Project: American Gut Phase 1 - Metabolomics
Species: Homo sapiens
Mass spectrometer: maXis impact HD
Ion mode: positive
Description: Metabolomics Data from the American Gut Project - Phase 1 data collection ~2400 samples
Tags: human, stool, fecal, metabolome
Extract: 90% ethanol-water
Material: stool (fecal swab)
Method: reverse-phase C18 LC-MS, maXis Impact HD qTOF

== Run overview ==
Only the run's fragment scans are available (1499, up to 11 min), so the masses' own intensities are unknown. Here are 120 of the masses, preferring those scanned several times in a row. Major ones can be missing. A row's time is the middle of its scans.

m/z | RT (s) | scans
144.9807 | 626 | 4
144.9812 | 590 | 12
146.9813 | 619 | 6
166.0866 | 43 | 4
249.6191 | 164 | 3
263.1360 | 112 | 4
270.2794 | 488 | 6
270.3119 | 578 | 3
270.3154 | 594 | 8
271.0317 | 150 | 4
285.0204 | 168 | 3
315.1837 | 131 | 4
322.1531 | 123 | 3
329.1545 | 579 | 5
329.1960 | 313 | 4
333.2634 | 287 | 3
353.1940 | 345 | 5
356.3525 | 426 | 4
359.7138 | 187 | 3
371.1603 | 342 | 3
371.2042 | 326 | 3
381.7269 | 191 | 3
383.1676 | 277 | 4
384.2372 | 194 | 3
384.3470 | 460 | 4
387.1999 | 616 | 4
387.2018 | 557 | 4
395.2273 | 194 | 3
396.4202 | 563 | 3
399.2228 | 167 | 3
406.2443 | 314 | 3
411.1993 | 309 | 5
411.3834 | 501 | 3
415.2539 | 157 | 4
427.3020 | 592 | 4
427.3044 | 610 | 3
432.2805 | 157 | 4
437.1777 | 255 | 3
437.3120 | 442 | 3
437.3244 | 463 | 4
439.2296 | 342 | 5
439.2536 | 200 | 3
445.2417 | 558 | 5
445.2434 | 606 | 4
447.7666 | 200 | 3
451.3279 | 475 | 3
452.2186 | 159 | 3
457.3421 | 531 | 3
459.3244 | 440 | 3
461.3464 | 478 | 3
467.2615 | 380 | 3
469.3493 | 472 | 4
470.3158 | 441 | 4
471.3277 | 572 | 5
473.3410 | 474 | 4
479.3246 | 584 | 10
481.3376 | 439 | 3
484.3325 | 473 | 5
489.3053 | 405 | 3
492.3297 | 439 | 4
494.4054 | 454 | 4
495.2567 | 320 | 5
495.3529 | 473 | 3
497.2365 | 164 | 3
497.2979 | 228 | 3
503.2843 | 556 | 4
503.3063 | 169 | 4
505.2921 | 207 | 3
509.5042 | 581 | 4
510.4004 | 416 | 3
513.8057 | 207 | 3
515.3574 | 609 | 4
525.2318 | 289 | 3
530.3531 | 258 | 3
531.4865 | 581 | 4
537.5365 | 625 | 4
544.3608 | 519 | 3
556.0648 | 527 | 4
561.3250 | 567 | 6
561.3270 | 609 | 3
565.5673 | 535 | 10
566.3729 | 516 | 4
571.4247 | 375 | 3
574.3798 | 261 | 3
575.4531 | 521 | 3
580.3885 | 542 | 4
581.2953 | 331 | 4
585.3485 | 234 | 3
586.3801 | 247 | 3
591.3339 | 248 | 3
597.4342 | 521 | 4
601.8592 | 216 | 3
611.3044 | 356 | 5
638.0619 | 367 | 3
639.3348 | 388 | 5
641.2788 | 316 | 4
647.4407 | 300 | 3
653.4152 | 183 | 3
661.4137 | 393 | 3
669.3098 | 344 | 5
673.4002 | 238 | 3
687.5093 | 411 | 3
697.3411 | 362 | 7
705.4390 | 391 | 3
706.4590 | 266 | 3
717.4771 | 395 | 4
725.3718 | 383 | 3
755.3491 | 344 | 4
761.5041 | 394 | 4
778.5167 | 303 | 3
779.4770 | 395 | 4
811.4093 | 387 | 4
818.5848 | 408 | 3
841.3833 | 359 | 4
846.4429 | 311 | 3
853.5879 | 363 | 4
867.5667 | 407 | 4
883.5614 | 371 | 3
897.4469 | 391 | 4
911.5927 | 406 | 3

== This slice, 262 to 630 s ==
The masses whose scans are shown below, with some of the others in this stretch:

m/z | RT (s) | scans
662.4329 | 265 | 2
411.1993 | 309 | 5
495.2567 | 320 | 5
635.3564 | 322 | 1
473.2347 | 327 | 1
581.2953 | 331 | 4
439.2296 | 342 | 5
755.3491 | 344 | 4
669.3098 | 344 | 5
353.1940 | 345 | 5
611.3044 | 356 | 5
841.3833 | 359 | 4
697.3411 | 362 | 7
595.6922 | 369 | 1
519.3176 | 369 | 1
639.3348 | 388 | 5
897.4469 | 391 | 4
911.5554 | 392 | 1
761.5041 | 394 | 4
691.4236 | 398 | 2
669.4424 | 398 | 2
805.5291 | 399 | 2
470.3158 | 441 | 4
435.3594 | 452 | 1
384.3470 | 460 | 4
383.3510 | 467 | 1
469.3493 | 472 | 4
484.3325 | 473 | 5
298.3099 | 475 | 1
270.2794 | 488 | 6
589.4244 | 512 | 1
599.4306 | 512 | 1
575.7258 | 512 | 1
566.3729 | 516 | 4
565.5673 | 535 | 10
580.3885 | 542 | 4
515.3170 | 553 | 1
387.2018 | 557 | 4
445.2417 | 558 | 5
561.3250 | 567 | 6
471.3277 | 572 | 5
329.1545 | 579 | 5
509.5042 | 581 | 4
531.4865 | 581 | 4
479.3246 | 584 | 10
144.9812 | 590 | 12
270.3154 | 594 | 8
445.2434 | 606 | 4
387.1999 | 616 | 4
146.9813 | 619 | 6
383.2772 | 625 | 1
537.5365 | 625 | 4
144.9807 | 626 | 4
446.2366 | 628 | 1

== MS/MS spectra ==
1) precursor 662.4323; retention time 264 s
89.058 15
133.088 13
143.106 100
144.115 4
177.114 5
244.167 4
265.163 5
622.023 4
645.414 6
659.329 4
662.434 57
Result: Ion formula C30H64NO14+; adduct and structure open.
Peak assignments: m/z 133.088 C9H11N+•; m/z 143.106 C8H15O2+; m/z 265.163 C12H25O6+; m/z 662.434 precursor

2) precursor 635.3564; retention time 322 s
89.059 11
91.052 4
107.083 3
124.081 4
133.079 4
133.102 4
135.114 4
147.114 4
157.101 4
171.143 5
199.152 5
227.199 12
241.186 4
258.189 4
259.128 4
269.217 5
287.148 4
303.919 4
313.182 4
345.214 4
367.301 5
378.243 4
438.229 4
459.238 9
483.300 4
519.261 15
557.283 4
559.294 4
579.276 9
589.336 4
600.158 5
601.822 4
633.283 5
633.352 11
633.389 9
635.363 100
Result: Small ions: 157.101 C12H13+, 89.059 C4H9O2+. Commonly read as 89.059 (polyethylene glycol unit), though other structures fit.

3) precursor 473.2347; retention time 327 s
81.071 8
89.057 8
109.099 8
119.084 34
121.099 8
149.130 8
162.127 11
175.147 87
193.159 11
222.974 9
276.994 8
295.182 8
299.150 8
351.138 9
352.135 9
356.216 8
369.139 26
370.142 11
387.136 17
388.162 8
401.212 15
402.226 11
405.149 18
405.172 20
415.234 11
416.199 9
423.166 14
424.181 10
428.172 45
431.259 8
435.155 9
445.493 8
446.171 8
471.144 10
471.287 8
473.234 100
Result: Mass differences fit C5H8 to 405.172. Small ions: 162.127 C11H16N+.

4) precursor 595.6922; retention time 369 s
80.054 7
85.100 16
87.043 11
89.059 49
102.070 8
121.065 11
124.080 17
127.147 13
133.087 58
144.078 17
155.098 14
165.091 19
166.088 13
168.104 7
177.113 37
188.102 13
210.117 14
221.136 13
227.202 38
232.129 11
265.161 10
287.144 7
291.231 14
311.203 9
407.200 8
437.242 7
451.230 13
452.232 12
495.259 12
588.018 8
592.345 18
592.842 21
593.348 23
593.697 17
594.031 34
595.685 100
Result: Small ions: 133.087 C6H13O3+, 127.147 C9H19+, 89.059 C4H9O2+, 87.043 C4H7O2+. Commonly read as 133.087 (polyethylene glycol unit), 89.059 (polyethylene glycol unit), though other structures fit.

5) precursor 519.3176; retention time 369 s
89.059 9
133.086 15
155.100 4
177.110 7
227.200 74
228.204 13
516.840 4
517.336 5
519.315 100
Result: Small ions: 133.086 C6H13O3+, 89.059 C4H9O2+. Commonly read as 133.086 (polyethylene glycol unit), though other structures fit.

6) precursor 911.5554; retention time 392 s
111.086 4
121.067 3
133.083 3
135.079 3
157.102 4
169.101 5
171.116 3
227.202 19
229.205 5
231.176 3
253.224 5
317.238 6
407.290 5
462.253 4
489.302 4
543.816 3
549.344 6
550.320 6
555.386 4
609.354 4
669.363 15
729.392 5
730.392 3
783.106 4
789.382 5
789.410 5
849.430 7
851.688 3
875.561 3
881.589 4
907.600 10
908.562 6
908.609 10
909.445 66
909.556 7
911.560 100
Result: Small ions: 171.116 C13H15+, 169.101 C13H13+.

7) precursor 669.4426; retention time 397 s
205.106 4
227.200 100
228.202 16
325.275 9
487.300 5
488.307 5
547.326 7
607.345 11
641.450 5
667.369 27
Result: Ion C33H65O13+, likely [M+H]+ of C33H64O13; structure open.
Possible structures for C33H64O13 [M+H]+ (probability): CCCCCCCCCCCC(=O)OCCOCCOCCOCCOCCOCCOCCOCCOCCOCCC(=O)O 34%; CCCCCCCCCCCC(=O)OCCOCCOCCOCCOCCOCCOCCOCCOCCOCC(=O)OC 23%; none of these 43%
Peak assignments: m/z 205.106 C9H17O5+; m/z 227.200 C14H27O2+; m/z 325.275 C20H37O3+; m/z 641.450 C32H65O12+ loss of CO

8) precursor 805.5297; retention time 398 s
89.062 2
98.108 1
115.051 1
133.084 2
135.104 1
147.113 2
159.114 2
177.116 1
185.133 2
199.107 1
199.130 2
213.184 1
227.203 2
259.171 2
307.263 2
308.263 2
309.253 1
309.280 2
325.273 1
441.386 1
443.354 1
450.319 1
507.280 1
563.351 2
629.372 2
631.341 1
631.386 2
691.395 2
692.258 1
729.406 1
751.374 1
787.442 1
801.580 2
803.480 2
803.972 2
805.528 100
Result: Tentative composition C42H77O14+.

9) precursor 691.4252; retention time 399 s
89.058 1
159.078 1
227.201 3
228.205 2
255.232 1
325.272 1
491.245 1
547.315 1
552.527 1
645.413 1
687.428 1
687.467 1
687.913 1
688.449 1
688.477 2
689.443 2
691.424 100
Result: Comes out with scan 7, and the two masses fit one molecule, C33H64O13, as [M+H]+ there and [M+Na]+ here. So this ion is probably C33H64NaO13+.

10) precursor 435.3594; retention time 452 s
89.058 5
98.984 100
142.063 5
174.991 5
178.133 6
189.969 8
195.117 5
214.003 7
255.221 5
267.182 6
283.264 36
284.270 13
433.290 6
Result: Ion C24H52O4P+, likely [M+H]+ of C24H51O4P; structure open. Class: Organic phosphoric acids and derivatives.
Possible structures for C24H51O4P [M+H]+ (probability): Tris(2-ethylhexyl)phosphate, CCCCC(CC)COP(=O)(OCC(CC)CCCC)OCC(CC)CCCC 26%; trioctyl phosphate, CCCCCCCCOP(=O)(OCCCCCCCC)OCCCCCCCC 18%; didodecyl hydrogen phosphate, CCCCCCCCCCCCOP(=O)(O)OCCCCCCCCCCCC 13%; dodecyl dihexyl phosphate, CCCCCCCCCCCCOP(=O)(OCCCCCC)OCCCCCC 9%; trioctan-4-yl phosphate, CCCCC(CCC)OP(=O)(OC(CCC)CCCC)OC(CCC)CCCC 5%; none of these 29%
Peak assignments: m/z 98.984 H4O4P+

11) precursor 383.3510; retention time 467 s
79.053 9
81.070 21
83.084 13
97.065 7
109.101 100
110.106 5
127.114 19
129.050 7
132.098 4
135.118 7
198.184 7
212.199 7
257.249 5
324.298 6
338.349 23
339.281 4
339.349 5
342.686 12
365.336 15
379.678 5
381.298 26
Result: Ion formula C24H47O3+; adduct and structure open.
Peak assignments: m/z 81.070 C6H9+; m/z 97.065 C6H9O+; m/z 109.101 C8H13+

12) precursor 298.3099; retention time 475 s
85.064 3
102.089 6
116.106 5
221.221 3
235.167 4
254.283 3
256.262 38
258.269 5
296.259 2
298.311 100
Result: Ion C19H40NO+, likely [M+H]+ of C19H39NO; structure open. Class: Fatty Acyls.
Peak assignments: m/z 85.064 C5H9O+; m/z 116.106 C6H14NO+; m/z 254.283 C17H36N+ loss of C2H4O; m/z 256.262 C16H34NO+ loss of C3H6; m/z 298.311 precursor

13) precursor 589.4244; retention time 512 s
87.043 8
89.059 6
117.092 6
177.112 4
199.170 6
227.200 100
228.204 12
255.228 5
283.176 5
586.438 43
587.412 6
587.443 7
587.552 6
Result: Small ions: 117.092 C6H13O2+, 89.059 C4H9O2+, 87.043 C4H7O2+.

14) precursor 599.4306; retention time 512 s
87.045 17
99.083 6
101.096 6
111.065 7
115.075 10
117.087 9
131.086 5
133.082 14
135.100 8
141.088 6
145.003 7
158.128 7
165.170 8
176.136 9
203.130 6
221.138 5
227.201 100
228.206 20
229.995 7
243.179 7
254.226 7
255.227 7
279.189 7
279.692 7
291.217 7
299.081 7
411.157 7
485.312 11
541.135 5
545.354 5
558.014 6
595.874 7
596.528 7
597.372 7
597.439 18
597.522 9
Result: Small ions: 158.128 C7H16N3O+, 135.100 C6H15O3+, 131.086 C10H11+, 115.075 C6H11O2+, 101.096 C6H13O+.

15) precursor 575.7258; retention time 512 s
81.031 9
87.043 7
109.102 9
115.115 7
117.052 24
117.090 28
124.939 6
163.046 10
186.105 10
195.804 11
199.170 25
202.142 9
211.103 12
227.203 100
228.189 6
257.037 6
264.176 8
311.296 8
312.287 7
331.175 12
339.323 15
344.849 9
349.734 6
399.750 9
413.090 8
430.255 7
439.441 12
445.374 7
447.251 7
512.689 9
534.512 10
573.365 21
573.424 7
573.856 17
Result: Small ions: 109.102 C8H13+, 87.043 C4H7O2+.

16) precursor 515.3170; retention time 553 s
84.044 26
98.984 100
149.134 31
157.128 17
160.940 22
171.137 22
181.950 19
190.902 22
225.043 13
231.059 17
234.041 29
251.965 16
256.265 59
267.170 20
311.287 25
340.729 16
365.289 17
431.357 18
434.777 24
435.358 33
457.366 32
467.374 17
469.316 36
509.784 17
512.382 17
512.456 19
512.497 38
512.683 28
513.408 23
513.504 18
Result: Mass differences fit SO3 to 435.358. Small ions: 84.044 C4H6NO+. Commonly read as 84.044 (glutamate or glutamine fragment), though other structures fit.

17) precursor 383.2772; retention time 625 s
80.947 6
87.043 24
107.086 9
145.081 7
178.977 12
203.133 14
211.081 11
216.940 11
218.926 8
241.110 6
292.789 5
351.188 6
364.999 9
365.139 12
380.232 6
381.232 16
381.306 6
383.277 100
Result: Small ions: 107.086 C8H11+, 87.043 C4H7O2+.

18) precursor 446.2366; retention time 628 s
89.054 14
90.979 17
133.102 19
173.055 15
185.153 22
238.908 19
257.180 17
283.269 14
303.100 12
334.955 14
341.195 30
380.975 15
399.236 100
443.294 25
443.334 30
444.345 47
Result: Small ions: 173.055 C6H9N2O4+, 133.102 C10H13+.

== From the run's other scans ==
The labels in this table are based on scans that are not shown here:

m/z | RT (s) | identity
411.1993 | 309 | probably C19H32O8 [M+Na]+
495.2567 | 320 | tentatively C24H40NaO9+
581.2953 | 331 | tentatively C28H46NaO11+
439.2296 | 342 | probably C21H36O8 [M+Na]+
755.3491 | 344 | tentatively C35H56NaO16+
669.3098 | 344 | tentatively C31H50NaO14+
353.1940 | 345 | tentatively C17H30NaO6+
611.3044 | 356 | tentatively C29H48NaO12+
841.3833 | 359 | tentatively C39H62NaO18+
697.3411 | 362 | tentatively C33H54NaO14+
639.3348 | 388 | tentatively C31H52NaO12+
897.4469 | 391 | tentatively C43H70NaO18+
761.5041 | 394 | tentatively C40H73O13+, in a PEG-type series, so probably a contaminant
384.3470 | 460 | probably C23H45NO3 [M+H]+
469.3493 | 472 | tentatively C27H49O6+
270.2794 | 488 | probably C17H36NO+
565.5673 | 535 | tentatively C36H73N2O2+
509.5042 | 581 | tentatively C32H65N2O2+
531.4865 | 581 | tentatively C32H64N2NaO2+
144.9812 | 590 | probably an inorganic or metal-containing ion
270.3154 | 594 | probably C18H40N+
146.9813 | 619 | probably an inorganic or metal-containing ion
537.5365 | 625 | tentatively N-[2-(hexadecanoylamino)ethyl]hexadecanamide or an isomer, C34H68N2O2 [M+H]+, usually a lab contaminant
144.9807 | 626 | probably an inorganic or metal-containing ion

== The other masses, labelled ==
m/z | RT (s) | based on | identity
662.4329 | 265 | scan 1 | C30H64NO14+
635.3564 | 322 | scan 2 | no label
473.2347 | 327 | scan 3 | no label
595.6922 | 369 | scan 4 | no label
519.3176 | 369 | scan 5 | no label
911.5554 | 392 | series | probably an ethoxylated polymer, one of a series with steps of C2H4O
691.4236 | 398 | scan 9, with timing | probably [M+Na]+ of the molecule that gives 669.4424 (C33H64O13)
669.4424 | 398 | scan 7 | probably C33H64O13 [M+H]+
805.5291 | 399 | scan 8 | tentatively C42H77O14+, in a PEG-type series, so probably a contaminant
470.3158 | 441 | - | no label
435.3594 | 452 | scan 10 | probably C24H51O4P [M+H]+
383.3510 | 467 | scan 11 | C24H47O3+
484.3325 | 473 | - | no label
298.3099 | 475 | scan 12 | probably C19H39NO [M+H]+
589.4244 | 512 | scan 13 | no label
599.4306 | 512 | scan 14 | no label
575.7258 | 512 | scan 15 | no label
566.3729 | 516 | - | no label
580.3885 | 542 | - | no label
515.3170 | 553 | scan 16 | no label
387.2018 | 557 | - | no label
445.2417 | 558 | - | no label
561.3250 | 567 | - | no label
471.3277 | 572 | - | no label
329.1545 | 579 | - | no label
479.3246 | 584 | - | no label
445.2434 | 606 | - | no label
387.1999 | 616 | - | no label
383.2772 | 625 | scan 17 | no label
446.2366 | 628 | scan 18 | no label

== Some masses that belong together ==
- At 398 s, 2 masses probably come from one molecule, C33H64O13: 669.4424 [M+H]+ and 691.4236 [M+Na]+.